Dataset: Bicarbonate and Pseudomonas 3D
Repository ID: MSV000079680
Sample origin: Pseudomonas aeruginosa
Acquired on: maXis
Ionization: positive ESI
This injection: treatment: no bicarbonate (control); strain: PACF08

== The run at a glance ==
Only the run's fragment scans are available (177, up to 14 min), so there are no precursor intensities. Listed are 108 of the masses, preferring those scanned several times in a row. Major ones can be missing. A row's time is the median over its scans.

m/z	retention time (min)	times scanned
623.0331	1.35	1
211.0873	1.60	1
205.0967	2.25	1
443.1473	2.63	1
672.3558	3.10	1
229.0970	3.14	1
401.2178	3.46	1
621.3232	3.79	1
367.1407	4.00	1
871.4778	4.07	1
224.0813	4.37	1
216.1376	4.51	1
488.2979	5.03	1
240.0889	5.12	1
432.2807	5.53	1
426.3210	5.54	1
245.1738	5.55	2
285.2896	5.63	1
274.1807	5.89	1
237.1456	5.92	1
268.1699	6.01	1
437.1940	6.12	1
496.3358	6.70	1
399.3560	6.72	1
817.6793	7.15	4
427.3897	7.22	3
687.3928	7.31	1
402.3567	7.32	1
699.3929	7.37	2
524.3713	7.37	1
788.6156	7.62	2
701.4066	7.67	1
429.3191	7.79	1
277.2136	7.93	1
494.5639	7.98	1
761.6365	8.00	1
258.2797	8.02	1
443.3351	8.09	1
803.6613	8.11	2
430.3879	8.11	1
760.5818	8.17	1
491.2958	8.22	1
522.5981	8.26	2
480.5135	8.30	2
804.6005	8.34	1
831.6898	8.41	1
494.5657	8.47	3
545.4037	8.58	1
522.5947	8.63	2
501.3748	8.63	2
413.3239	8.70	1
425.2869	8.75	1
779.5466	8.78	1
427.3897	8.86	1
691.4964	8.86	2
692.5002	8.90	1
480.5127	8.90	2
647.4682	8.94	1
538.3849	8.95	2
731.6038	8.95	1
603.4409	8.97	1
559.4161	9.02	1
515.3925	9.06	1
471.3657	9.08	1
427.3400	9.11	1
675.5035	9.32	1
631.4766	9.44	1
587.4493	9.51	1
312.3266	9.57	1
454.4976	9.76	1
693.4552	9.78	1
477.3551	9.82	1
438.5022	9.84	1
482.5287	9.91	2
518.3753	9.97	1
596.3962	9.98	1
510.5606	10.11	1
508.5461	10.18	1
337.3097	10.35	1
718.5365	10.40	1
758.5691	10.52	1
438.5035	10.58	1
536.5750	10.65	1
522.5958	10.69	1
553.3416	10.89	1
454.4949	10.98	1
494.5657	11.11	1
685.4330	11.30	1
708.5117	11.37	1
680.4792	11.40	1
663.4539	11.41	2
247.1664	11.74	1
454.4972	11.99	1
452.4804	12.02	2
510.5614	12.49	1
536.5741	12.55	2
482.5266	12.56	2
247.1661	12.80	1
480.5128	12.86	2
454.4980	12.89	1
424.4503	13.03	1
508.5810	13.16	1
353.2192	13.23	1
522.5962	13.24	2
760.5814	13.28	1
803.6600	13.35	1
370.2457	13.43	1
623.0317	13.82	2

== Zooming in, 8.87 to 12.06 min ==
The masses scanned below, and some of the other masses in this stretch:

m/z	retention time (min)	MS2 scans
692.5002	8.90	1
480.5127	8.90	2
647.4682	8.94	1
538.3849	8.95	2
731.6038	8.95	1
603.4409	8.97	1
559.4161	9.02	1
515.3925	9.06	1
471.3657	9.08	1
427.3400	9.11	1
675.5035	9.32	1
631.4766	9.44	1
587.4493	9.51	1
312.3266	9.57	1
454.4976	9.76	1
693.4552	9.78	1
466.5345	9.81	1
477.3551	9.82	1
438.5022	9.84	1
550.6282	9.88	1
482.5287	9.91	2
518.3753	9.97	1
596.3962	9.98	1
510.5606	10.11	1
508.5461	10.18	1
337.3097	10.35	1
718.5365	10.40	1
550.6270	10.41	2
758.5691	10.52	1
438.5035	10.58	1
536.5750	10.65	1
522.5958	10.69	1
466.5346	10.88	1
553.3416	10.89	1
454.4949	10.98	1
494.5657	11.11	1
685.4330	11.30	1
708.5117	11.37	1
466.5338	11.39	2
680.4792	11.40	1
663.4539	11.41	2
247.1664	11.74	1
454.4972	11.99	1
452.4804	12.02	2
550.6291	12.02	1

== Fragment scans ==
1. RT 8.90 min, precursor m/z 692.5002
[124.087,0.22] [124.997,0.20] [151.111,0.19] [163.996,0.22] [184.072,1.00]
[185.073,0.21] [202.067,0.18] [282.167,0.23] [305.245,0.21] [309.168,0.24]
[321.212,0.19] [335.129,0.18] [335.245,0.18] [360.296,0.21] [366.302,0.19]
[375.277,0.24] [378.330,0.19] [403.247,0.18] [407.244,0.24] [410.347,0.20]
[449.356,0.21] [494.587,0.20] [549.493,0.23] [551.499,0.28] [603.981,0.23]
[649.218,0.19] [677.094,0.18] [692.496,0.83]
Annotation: Tentatively the lipid LPC 32:5 (C40H72NO7P, [M+H-H2O]+).

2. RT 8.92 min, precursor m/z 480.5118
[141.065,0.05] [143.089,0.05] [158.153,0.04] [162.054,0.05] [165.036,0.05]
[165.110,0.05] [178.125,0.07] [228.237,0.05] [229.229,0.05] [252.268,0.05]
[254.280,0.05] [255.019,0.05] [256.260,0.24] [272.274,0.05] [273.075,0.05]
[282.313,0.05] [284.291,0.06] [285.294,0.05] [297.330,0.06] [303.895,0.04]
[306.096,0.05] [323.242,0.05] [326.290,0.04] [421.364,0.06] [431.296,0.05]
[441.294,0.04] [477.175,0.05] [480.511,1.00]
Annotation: Ion formula probably C32H66NO+. This scan alone may not settle the call.

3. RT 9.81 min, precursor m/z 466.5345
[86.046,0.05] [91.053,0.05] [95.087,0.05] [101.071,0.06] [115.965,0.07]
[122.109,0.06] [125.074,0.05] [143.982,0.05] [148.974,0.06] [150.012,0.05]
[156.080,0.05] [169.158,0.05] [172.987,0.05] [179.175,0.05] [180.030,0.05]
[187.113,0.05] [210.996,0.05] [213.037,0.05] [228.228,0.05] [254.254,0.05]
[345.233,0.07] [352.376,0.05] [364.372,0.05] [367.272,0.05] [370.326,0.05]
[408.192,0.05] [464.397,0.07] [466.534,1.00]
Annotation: Ion formula probably C32H68N+.

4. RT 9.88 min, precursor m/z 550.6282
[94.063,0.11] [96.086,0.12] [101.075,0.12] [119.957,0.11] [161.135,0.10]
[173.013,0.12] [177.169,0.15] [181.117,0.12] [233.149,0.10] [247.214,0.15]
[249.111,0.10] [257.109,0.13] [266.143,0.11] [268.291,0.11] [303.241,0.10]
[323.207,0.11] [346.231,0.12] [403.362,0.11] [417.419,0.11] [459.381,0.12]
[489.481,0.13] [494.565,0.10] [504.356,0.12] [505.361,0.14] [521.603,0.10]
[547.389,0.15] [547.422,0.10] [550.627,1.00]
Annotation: Ion formula probably C38H80N+. Some main peaks are unassigned, so the spectrum may be mixed.

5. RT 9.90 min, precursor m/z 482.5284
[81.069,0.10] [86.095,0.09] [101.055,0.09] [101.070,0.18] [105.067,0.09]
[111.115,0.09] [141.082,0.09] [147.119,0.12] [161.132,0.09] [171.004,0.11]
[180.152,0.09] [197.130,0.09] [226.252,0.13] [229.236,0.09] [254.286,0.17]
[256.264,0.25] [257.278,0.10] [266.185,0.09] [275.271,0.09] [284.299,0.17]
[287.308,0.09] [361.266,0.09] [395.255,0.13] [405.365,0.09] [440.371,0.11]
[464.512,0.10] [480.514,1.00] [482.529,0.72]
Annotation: Ion formula probably C32H68NO+. This scan alone may not settle the call.

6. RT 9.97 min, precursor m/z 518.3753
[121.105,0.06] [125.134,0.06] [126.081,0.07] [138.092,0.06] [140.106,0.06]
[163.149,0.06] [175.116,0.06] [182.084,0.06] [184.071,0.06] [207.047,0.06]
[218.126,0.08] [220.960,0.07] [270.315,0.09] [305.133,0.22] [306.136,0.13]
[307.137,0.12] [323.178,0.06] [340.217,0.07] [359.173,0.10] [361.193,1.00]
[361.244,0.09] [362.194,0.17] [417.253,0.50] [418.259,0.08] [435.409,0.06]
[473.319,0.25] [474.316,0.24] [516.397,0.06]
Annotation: Mass differences fit C2H7N to 473.319. Fragments with one fitting formula: 163.149 C12H19+, 138.092 C8H12NO+. No formula scored well. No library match.

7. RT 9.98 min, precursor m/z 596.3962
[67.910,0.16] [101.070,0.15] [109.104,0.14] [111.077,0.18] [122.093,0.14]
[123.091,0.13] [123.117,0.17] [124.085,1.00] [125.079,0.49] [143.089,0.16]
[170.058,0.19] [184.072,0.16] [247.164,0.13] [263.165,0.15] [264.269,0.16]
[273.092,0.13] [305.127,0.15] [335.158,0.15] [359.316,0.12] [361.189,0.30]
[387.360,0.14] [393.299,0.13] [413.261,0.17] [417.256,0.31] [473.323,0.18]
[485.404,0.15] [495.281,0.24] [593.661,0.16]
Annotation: Fragments with one fitting formula: 123.117 C9H15+, 123.091 C7H11N2+, 101.070 C4H9N2O+. No formula scored well. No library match.

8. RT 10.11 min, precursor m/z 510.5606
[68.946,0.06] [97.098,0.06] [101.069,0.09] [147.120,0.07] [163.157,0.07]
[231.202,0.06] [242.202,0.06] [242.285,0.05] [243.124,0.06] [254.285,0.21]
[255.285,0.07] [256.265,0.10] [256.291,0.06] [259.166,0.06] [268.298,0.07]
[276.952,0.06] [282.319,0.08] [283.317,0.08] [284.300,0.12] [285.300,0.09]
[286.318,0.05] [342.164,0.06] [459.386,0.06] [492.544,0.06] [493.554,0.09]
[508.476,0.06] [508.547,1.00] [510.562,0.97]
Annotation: Ion formula probably C34H72NO+.

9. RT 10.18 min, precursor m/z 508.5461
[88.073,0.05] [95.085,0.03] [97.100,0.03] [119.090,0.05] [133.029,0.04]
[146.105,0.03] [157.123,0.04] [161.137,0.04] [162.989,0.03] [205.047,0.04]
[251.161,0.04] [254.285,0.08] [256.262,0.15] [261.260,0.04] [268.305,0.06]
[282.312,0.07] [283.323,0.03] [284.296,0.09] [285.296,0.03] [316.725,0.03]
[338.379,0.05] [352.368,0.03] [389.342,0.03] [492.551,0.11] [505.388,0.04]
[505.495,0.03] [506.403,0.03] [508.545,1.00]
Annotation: Ion formula probably C34H70NO+.

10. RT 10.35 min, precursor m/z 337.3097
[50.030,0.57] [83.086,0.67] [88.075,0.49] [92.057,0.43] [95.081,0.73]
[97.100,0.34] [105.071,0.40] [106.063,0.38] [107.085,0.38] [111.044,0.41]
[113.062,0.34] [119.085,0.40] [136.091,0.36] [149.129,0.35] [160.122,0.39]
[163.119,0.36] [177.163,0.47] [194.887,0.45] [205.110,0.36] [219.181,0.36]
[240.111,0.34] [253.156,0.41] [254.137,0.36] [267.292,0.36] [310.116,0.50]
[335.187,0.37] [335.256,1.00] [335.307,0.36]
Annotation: Ion formula probably C22H41O2+. This scan alone may not settle the call. Some main peaks are unassigned, so the spectrum may be mixed.

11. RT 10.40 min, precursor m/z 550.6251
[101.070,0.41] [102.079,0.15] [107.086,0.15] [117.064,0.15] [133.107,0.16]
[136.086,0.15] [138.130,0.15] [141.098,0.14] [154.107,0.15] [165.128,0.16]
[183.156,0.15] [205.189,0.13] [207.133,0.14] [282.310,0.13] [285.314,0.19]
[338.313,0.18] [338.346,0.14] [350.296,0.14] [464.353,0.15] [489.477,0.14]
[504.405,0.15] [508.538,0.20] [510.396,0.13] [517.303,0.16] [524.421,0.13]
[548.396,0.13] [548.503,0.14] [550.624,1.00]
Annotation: Ion formula probably C38H80N+. This scan alone may not settle the call. Some main peaks are unassigned, so the spectrum may be mixed.

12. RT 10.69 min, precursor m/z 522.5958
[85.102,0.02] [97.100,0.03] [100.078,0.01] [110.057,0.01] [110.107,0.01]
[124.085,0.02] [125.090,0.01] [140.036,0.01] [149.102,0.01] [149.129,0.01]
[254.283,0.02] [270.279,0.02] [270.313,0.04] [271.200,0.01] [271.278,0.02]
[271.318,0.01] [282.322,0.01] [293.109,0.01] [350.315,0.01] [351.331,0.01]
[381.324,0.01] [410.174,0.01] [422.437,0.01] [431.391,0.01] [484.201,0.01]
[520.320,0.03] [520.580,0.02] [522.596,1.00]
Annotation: Ion formula probably C36H76N+.

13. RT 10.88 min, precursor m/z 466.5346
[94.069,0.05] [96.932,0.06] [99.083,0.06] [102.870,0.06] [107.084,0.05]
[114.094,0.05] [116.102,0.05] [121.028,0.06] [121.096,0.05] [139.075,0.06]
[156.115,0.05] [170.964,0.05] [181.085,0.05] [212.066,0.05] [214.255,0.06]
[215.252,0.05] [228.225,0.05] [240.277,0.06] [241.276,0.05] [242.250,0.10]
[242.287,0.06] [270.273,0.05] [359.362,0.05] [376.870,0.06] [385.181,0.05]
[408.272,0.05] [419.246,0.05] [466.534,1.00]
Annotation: Ion formula probably C32H68N+. This scan alone may not settle the call.

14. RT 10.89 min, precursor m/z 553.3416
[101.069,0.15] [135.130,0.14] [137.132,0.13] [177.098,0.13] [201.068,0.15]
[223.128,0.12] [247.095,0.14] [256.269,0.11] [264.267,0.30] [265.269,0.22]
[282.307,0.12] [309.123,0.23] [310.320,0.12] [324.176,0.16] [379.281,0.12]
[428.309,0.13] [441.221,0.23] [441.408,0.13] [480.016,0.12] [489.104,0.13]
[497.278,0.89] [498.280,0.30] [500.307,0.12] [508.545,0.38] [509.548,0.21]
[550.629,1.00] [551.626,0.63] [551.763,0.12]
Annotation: Mass differences fit C4H8 to 497.278. Fragments with one fitting formula: 137.132 C10H17+. No formula scored well. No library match.

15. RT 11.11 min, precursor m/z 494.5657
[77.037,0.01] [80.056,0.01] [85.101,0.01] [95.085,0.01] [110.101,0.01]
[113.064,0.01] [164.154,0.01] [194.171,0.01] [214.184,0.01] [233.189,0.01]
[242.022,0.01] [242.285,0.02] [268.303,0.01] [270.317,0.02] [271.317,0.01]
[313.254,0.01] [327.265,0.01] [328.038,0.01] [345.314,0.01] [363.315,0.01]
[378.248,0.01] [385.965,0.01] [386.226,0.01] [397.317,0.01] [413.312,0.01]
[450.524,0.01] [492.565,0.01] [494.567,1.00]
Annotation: Ion formula probably C34H72N+.

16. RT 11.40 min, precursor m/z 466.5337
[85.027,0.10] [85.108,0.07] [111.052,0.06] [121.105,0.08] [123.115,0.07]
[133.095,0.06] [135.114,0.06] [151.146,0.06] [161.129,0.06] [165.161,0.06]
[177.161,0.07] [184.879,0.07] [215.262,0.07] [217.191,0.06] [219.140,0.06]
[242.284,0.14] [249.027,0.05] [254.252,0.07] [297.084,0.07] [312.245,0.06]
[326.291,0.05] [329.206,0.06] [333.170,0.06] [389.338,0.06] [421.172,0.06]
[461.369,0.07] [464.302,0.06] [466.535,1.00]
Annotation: Ion formula probably C32H68N+.

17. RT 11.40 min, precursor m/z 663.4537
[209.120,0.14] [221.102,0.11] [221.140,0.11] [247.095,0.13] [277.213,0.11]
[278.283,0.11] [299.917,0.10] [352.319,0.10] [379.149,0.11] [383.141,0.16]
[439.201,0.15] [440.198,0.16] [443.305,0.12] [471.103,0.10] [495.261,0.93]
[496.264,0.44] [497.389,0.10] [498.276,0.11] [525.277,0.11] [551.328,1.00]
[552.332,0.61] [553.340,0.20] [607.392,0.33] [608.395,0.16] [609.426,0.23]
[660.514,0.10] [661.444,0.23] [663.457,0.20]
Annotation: Likely Tris(2,4-di-tert-butylphenyl)phosphate, CC(C)(C)c1ccc(OP(=O)(Oc2ccc(C(C)(C)C)cc2C(C)(C)C)Oc2ccc(C(C)(C)C)cc2C(C)(C)C)c(C(C)(C)C)c1 or a close isomer (C42H63O4P, [M+H]+).

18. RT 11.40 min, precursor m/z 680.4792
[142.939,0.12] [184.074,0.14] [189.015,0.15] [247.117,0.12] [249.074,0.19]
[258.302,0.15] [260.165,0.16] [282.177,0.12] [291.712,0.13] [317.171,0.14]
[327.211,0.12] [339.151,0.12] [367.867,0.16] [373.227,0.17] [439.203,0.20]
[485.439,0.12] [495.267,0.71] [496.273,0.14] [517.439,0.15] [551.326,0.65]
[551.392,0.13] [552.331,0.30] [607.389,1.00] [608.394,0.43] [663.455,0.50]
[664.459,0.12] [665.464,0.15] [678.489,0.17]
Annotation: Comes out with scan 17, and together they fit one molecule, C42H63O4P, as [M+H]+ there and [M+NH4]+ here. [M+NH4]+ of C42H63O4P, probably Tris(2,4-di-tert-butylphenyl)phosphate, CC(C)(C)c1ccc(OP(=O)(Oc2ccc(C(C)(C)C)cc2C(C)(C)C)Oc2ccc(C(C)(C)C)cc2C(C)(C)C)c(C(C)(C)C)c1. Class: Organic phosphoric acids and derivatives.
Annotated peaks:
  663.455: C42H64O4P+ loss of NH3
  607.389: C38H56O4P+ loss of C4H11N
  551.326: C34H48O4P+
  495.267: C30H40O4P+
  439.203: C26H32O4P+
  327.211: C25H27+
Candidates for C42H63O4P [M+NH4]+, with the chance of each:
  Tris(2,4-di-tert-butylphenyl)phosphate, CC(C)(C)c1ccc(OP(=O)(Oc2ccc(C(C)(C)C)cc2C(C)(C)C)Oc2ccc(C(C)(C)C)cc2C(C)(C)C)c(C(C)(C)C)c1 0.80
  something else 0.20

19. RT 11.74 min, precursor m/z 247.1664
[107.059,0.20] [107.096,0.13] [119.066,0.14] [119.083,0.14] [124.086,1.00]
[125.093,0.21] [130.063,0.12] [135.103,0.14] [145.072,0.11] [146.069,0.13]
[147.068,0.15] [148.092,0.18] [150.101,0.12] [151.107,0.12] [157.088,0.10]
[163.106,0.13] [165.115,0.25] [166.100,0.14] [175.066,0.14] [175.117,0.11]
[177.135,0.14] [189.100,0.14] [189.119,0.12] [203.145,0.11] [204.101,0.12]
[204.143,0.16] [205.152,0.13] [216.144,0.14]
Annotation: Ion formula probably C12H19N6+. This scan alone may not settle the call. Some main peaks are unassigned, so the spectrum may be mixed.

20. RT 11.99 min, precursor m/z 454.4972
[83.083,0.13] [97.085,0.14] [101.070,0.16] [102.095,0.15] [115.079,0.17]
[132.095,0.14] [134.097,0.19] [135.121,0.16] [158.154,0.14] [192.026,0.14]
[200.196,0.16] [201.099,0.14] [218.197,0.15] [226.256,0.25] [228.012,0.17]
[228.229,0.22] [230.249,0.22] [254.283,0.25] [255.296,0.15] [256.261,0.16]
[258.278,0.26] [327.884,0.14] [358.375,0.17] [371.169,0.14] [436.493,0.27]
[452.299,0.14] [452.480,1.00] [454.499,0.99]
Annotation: Ion formula probably C30H64NO+. Some main peaks are unassigned, so the spectrum may be mixed.

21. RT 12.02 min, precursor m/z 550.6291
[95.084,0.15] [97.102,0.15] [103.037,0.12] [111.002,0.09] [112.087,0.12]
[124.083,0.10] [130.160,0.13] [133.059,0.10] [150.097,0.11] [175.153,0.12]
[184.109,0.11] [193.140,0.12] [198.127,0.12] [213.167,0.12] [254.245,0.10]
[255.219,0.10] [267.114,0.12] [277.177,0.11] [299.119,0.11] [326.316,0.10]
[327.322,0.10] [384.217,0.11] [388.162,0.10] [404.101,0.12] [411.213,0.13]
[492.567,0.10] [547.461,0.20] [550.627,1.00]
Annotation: Ion formula probably C38H80N+. Some main peaks are unassigned, so the spectrum may be mixed.

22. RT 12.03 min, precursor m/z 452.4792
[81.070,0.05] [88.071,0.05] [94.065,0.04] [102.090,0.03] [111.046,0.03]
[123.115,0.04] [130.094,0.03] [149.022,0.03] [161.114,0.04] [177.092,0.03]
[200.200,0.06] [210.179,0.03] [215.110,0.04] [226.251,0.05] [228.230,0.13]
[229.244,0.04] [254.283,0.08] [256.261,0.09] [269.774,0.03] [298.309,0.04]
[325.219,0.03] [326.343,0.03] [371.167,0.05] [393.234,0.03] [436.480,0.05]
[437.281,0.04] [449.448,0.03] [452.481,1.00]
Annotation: Ion formula probably C30H62NO+. This scan alone may not settle the call.

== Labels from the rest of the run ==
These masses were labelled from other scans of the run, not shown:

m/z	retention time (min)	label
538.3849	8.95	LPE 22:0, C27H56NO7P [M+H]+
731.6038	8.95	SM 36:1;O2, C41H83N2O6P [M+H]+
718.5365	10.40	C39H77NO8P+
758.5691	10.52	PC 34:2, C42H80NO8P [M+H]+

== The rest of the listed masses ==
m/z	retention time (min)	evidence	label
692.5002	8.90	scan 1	tentatively LPC 32:5, C40H72NO7P [M+H-H2O]+
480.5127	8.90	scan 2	tentatively C32H66NO+
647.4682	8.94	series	likely a PEG-type polymer or detergent, in a series 44.026 Da apart in neutral mass
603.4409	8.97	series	likely a PEG-type polymer or detergent, in a series 44.026 Da apart in neutral mass
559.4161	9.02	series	likely a PEG-type polymer or detergent, in a series 44.026 Da apart in neutral mass
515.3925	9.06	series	likely a PEG-type polymer or detergent, in a series 44.026 Da apart in neutral mass
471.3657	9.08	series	likely a PEG-type polymer or detergent, in a series 44.026 Da apart in neutral mass
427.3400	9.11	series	likely a PEG-type polymer or detergent, in a series 44.026 Da apart in neutral mass
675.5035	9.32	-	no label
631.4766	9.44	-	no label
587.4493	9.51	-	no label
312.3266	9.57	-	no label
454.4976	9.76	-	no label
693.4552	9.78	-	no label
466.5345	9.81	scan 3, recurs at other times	tentatively C32H68N+ (perhaps background, or a peak's tail)
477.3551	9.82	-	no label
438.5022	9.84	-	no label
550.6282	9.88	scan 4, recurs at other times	tentatively C38H80N+ (the spectrum may be mixed) (perhaps background, or a peak's tail)
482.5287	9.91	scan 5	tentatively C32H68NO+
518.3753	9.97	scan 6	no label
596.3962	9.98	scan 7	no label
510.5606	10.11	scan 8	tentatively C34H72NO+
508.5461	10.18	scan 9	tentatively C34H70NO+
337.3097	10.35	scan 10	tentatively C22H41O2+ (the spectrum may be mixed)
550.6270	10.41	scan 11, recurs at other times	tentatively C38H80N+ (the spectrum may be mixed) (perhaps background, or a peak's tail)
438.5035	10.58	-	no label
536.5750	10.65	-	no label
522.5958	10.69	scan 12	tentatively C36H76N+
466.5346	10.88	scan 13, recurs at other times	tentatively C32H68N+ (perhaps background, or a peak's tail)
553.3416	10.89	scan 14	no label
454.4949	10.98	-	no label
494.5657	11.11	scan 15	tentatively C34H72N+
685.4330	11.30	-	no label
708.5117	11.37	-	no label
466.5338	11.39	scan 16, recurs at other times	tentatively C32H68N+ (perhaps background, or a peak's tail)
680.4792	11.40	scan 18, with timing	probably [M+NH4]+ of the molecule that gives 663.4539 (likely Tris(2,4-di-tert-butylphenyl)phosphate or an isomer), usually a lab contaminant
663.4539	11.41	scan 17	likely Tris(2,4-di-tert-butylphenyl)phosphate or an isomer, C42H63O4P [M+H]+, usually a lab contaminant
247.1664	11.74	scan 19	tentatively C12H19N6+ (the spectrum may be mixed)
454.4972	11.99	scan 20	tentatively C30H64NO+ (the spectrum may be mixed)
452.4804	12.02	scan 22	tentatively C30H62NO+
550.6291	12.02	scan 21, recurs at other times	tentatively C38H80N+ (the spectrum may be mixed) (perhaps background, or a peak's tail)

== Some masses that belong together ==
- At 11.41 min, 2 masses probably come from one molecule, likely Tris(2,4-di-tert-butylphenyl)phosphate or an isomer (C42H63O4P), usually a lab contaminant: 663.4539 [M+H]+ and 680.4792 [M+NH4]+.